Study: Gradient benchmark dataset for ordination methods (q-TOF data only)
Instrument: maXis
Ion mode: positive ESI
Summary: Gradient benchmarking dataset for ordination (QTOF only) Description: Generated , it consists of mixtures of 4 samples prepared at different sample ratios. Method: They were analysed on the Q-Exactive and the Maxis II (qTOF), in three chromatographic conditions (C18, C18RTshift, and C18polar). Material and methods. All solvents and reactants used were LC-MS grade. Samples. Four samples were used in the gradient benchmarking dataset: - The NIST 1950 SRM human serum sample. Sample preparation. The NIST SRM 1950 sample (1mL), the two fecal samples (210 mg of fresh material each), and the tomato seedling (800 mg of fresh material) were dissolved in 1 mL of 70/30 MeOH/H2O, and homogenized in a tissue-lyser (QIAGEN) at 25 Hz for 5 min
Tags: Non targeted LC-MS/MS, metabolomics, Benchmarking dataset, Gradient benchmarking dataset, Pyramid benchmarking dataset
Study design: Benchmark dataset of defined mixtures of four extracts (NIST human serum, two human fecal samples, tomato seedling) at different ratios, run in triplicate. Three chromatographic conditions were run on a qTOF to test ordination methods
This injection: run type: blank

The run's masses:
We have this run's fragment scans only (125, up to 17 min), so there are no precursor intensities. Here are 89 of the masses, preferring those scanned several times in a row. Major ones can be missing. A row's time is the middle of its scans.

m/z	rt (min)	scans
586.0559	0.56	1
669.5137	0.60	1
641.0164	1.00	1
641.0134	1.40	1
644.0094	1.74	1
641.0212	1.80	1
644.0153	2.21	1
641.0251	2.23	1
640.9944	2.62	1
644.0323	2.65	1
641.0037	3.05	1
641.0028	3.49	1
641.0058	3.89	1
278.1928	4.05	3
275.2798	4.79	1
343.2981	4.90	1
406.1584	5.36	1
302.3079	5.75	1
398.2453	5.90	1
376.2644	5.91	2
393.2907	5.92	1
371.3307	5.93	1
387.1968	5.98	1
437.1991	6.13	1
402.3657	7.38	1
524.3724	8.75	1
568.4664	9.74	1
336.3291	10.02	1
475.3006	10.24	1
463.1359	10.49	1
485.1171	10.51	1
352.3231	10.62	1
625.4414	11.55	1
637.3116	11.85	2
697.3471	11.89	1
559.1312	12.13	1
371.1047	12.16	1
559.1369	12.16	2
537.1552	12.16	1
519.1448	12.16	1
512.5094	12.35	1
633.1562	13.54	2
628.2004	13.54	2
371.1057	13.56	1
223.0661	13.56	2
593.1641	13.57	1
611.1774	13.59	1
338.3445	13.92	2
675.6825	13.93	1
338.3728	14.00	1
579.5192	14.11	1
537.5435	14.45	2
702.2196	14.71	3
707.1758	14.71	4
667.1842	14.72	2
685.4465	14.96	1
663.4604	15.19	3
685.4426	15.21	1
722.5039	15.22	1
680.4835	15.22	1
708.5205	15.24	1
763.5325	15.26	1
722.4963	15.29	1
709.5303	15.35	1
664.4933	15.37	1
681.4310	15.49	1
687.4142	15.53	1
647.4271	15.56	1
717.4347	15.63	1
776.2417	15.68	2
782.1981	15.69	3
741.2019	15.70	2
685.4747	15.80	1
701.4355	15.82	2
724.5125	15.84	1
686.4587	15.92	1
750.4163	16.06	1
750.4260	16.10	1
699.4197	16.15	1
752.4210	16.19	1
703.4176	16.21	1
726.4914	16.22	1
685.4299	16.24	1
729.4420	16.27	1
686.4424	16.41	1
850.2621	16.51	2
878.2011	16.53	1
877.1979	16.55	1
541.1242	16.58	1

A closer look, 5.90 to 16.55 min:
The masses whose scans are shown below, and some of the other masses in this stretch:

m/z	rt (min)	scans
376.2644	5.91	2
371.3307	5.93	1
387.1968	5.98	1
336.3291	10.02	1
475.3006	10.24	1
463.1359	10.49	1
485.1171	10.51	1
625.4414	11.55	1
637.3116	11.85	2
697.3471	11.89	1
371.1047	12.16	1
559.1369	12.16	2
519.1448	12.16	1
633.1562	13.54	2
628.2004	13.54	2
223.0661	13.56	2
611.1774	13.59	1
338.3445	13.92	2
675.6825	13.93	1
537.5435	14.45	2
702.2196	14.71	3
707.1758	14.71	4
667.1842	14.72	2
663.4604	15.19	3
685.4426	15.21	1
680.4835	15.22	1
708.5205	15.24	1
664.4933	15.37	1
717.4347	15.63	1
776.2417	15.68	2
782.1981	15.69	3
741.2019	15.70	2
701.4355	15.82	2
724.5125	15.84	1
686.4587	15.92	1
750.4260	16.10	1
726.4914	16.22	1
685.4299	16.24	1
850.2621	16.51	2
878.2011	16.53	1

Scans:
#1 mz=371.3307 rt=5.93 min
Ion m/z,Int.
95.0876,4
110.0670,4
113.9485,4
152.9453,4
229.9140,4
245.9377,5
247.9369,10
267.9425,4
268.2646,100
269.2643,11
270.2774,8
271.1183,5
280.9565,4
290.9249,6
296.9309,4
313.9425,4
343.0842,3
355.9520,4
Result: Tentative composition C21H43N2O3+. This scan alone may not settle the call.
Fragment ions: 268.2646 C17H34NO+ (C4H9NO2 lost); 270.2774 C17H36NO+ (C4H7NO2 lost)

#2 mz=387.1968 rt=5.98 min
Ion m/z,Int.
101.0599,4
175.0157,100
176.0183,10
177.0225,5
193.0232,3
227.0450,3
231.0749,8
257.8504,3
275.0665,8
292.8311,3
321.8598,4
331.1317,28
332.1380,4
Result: Tentative composition C19H32O6P+.
Ranked candidates for C19H31O6P [M+H]+: CC(C)(C)c1ccc(OP2(=O)OCC(CO)(CO)CO2)c(C(C)(C)C)c1 (in silico), p=0.18; other, p=0.82
Fragment ions: 275.0665 C11H16O6P+ (C8H16 lost); 331.1317 C15H24O6P+ (C4H8 lost)

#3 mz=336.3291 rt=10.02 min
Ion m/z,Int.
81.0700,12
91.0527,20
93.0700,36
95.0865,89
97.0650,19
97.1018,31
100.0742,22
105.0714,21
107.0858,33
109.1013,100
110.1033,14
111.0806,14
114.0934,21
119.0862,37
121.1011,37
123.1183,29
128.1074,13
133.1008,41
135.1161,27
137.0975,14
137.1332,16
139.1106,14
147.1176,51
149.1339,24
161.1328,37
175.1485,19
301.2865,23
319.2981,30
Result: Tentative composition C22H42NO+.
Fragment ions: 81.0700 C6H9+; 91.0527 C7H7+; 93.0700 C7H9+; 95.0865 C7H11+; 97.0650 C6H9O+; 97.1018 C7H13+; 100.0742 C5H10NO+; 105.0714 C8H9+; 107.0858 C8H11+; 109.1013 C8H13+; 111.0806 C7H11O+; 119.0862 C9H11+; 121.1011 C9H13+; 123.1183 C9H15+; 128.1074 C7H14NO+; 133.1008 C10H13+; 135.1161 C10H15+; 137.0975 C9H13O+ (C13H29N lost); 137.1332 C10H17+ (C12H25NO lost); 139.1106 C9H15O+ (C13H27N lost); 147.1176 C11H15+; 149.1339 C11H17+ (C11H25NO lost); 161.1328 C12H17+; 175.1485 C13H19+; 301.2865 C22H37+ (H2O + NH3 lost); 319.2981 C22H39O+ (NH3 lost)

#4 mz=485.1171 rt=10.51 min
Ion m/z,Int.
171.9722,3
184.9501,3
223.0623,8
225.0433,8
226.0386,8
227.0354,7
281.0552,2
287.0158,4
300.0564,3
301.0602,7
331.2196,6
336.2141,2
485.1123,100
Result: Tentative composition C23H21F3N2NaO3S+. Another ion of the same compound would help confirm this.

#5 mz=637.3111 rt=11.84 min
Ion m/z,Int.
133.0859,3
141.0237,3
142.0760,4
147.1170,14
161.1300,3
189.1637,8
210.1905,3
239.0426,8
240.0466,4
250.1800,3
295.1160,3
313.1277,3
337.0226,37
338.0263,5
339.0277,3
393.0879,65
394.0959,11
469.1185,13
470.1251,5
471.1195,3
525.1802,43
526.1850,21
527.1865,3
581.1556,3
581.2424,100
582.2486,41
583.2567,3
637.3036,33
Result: Tentative composition C33H51O8P2+. This scan alone may not settle the call.
Ranked candidates for C33H50O8P2 [M+H]+: CC(C)(C)c1ccc(OP2(=O)OCC3(CO2)COP(=O)(Oc2ccc(C(C)(C)C)cc2C(C)(C)C)OC3)c(C(C)(C)C)c1, p=0.30; other, p=0.70
Fragment ions: 147.1170 C11H15+; 189.1637 C14H21+; 239.0426 C4H17O7P2+; 393.0879 C15H23O8P2+; 469.1185 C21H27O8P2+ (C12H24 lost); 525.1802 C25H35O8P2+ (C8H16 lost); 581.2424 C29H43O8P2+ (C4H8 lost); 637.3036 C33H51O8P2+ (precursor)

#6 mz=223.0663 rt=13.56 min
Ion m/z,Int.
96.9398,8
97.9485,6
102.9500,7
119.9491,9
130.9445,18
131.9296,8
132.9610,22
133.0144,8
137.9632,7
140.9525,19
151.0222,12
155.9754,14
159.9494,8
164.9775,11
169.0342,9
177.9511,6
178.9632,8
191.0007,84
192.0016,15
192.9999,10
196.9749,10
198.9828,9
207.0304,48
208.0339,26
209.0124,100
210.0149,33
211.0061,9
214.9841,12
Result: Probably not a sample metabolite as such: iron adduct ion, FeC10H17NO+. This scan alone may not settle the call.

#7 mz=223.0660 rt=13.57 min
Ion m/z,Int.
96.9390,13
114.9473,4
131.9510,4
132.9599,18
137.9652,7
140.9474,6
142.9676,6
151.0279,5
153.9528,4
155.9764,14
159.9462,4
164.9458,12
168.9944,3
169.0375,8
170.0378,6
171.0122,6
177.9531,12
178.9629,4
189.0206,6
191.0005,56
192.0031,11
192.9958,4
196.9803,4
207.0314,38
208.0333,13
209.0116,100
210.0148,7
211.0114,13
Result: Probably not a sample metabolite as such: iron adduct ion, FeC10H17NO+.

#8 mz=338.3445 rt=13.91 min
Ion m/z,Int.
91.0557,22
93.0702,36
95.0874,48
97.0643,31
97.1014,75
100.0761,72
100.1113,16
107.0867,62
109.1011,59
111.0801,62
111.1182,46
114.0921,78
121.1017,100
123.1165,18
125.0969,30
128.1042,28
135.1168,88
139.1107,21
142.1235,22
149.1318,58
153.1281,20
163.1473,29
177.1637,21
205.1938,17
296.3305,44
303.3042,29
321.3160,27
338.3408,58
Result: Likely formula C22H43NO ([M+H]+, ion C22H44NO+).
Fragment ions: 91.0557 C7H7+; 93.0702 C7H9+; 97.0643 C6H9O+; 97.1014 C7H13+; 100.0761 C5H10NO+; 100.1113 C6H14N+; 107.0867 C8H11+; 109.1011 C8H13+; 111.0801 C7H11O+; 111.1182 C8H15+; 114.0921 C6H12NO+; 121.1017 C9H13+; 123.1165 C9H15+; 125.0969 C8H13O+; 135.1168 C10H15+; 139.1107 C9H15O+ (C13H29N lost); 142.1235 C8H16NO+ (C14H28 lost); 149.1318 C11H17+; 153.1281 C10H17O+ (C12H27N lost); 163.1473 C12H19+; 177.1637 C13H21+; 296.3305 C20H42N+ (C2H2O lost); 303.3042 C22H39+ (H2O + NH3 lost); 321.3160 C22H41O+ (NH3 lost); 338.3408 C22H44NO+ (precursor)

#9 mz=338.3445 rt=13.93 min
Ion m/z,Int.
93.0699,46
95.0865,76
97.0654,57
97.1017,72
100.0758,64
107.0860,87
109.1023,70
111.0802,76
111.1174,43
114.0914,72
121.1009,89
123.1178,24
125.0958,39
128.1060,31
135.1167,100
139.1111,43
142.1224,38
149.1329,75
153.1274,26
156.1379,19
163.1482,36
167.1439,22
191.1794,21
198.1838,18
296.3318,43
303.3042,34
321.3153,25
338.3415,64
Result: Likely formula C22H43NO ([M+H]+, ion C22H44NO+).
Fragment ions: 93.0699 C7H9+; 95.0865 C7H11+; 97.0654 C6H9O+; 97.1017 C7H13+; 100.0758 C5H10NO+; 107.0860 C8H11+; 109.1023 C8H13+; 111.0802 C7H11O+; 111.1174 C8H15+; 114.0914 C6H12NO+; 121.1009 C9H13+; 123.1178 C9H15+; 125.0958 C8H13O+; 128.1060 C7H14NO+; 135.1167 C10H15+; 139.1111 C9H15O+ (C13H29N lost); 142.1224 C8H16NO+ (C14H28 lost); 149.1329 C11H17+; 153.1274 C10H17O+ (C12H27N lost); 156.1379 C9H18NO+ (C13H26 lost); 163.1482 C12H19+; 167.1439 C11H19O+ (C11H25N lost); 198.1838 C12H24NO+ (C10H20 lost); 296.3318 C20H42N+ (C2H2O lost); 303.3042 C22H39+ (H2O + NH3 lost); 321.3153 C22H41O+ (NH3 lost); 338.3415 C22H44NO+ (precursor)

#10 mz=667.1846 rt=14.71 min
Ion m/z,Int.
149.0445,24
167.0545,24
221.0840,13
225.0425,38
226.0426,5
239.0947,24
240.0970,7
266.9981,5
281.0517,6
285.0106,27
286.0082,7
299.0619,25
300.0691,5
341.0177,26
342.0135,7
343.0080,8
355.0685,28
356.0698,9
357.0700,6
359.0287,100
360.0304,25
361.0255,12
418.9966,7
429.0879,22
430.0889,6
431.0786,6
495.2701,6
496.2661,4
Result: Reads as siloxane background ion.

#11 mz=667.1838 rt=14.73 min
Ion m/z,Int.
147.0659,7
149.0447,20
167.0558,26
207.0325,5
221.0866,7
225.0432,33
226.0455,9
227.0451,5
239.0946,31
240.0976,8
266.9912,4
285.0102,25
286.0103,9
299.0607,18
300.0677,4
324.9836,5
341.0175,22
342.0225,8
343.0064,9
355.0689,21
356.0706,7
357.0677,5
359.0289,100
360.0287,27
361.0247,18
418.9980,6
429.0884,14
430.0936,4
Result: Reads as siloxane background ion.

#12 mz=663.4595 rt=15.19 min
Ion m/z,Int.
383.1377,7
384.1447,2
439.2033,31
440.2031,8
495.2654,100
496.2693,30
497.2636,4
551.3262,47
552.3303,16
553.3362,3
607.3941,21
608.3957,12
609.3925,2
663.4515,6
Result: Likely Tris(2,4-di-tert-butylphenyl)phosphate, CC(C)(C)c1ccc(OP(=O)(Oc2ccc(C(C)(C)C)cc2C(C)(C)C)Oc2ccc(C(C)(C)C)cc2C(C)(C)C)c(C(C)(C)C)c1 (C42H63O4P, [M+H]+). Class: Organic phosphoric acids and derivatives.
Ranked candidates for C42H63O4P [M+H]+: Tris(2,4-di-tert-butylphenyl)phosphate, CC(C)(C)c1ccc(OP(=O)(Oc2ccc(C(C)(C)C)cc2C(C)(C)C)Oc2ccc(C(C)(C)C)cc2C(C)(C)C)c(C(C)(C)C)c1, p=0.84; other, p=0.16
Fragment ions: 383.1377 C22H24O4P+; 439.2033 C26H32O4P+; 495.2654 C30H40O4P+ (C12H24 lost); 551.3262 C34H48O4P+ (C8H16 lost); 607.3941 C38H56O4P+ (C4H8 lost); 663.4515 C42H64O4P+ (precursor)

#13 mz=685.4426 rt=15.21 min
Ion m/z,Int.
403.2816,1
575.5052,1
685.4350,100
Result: Appears at about the same time as scan 12, and the two masses fit one molecule, C42H63O4P, as [M+H]+ there and [M+Na]+ here. The ion is then C42H63NaO4P+.

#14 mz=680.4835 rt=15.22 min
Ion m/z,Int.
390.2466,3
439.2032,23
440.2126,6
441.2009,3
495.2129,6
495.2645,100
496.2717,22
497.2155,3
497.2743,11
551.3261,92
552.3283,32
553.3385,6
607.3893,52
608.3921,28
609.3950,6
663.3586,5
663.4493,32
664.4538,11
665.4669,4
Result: Elutes with scan 12, and the two masses fit one molecule, C42H63O4P, as [M+H]+ there and [M+NH4]+ here. That would make the ion C42H67NO4P+.
Fragment ions: 439.2032 C26H32O4P+; 495.2645 C30H40O4P+ (C12H27N lost); 551.3261 C34H48O4P+ (C8H19N lost); 553.3385 C34H50O4P+ (C8H17N lost); 607.3893 C38H56O4P+ (C4H11N lost); 608.3921 C37H55NO4P+ (C5H12 lost); 663.4493 C42H64O4P+ (NH3 lost)

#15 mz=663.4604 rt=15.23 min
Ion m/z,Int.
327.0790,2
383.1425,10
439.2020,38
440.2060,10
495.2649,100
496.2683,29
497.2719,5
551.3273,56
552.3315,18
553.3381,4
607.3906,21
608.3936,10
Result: Likely Tris(2,4-di-tert-butylphenyl)phosphate, CC(C)(C)c1ccc(OP(=O)(Oc2ccc(C(C)(C)C)cc2C(C)(C)C)Oc2ccc(C(C)(C)C)cc2C(C)(C)C)c(C(C)(C)C)c1 (C42H63O4P, [M+H]+).
Ranked candidates for C42H63O4P [M+H]+: Tris(2,4-di-tert-butylphenyl)phosphate, CC(C)(C)c1ccc(OP(=O)(Oc2ccc(C(C)(C)C)cc2C(C)(C)C)Oc2ccc(C(C)(C)C)cc2C(C)(C)C)c(C(C)(C)C)c1, p=0.84; other, p=0.16
Fragment ions: 383.1425 C22H24O4P+; 439.2020 C26H32O4P+; 495.2649 C30H40O4P+ (C12H24 lost); 551.3273 C34H48O4P+ (C8H16 lost); 607.3906 C38H56O4P+ (C4H8 lost)

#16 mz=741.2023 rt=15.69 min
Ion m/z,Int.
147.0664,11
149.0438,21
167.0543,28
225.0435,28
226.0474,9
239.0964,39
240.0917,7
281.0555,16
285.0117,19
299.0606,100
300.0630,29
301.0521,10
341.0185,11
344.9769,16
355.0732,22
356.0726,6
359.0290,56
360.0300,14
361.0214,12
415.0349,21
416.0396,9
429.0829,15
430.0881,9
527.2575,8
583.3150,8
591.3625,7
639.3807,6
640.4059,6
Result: Reads as siloxane background ion.

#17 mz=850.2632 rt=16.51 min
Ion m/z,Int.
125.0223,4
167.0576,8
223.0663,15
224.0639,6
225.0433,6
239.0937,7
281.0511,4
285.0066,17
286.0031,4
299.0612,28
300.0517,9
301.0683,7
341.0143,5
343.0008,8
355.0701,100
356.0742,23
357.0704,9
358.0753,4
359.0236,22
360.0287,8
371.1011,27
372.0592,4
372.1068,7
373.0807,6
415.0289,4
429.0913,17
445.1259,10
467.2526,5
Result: Reads as siloxane background ion.

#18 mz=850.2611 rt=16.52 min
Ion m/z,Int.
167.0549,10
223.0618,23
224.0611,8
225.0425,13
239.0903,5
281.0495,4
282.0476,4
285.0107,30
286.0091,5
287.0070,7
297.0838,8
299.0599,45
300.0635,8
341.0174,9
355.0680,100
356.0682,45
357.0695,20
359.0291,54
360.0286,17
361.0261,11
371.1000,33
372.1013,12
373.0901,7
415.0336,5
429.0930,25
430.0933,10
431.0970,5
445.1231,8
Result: Reads as siloxane background ion.

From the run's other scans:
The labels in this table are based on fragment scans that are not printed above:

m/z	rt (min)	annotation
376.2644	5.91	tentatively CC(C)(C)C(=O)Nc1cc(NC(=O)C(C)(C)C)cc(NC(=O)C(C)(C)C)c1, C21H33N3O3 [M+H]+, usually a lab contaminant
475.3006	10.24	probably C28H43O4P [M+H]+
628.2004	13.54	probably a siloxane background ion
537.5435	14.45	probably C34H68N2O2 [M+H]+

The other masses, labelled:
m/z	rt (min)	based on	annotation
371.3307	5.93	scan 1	tentatively C21H43N2O3+
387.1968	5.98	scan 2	tentatively C19H32O6P+
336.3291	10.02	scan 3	tentatively C22H42NO+
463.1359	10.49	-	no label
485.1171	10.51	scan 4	tentatively C23H21F3N2NaO3S+
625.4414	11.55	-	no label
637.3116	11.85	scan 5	tentatively C33H51O8P2+
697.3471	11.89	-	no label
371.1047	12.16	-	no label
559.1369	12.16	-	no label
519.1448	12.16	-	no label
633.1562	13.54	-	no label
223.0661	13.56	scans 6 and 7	probably an iron adduct ion
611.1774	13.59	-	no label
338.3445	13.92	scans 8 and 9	probably C22H43NO [M+H]+
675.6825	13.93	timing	probably [2M+H]+ of the molecule that gives 338.3445 (C22H43NO)
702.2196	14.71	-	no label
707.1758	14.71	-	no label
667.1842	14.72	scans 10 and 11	probably a siloxane background ion
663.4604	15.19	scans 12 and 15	likely Tris(2,4-di-tert-butylphenyl)phosphate, C42H63O4P [M+H]+, usually a lab contaminant
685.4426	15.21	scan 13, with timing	probably [M+Na]+ of the molecule that gives 663.4604 (likely Tris(2,4-di-tert-butylphenyl)phosphate), usually a lab contaminant
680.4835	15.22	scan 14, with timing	probably [M+NH4]+ of the molecule that gives 663.4604 (likely Tris(2,4-di-tert-butylphenyl)phosphate), usually a lab contaminant
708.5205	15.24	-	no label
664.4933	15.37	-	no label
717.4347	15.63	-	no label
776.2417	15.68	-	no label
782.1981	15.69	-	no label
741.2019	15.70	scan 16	probably a siloxane background ion
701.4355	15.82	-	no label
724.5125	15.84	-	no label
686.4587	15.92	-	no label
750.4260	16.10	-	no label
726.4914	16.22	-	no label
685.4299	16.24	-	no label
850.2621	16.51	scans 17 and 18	probably a siloxane background ion
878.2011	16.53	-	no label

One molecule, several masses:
- At 13.92 min, 2 masses probably come from one molecule, C22H43NO: 338.3445 [M+H]+ and 675.6825 [2M+H]+.
- At 15.19 min, 3 masses probably come from one molecule, likely Tris(2,4-di-tert-butylphenyl)phosphate (C42H63O4P), usually a lab contaminant: 663.4604 [M+H]+, 685.4426 [M+Na]+ and 680.4835 [M+NH4]+.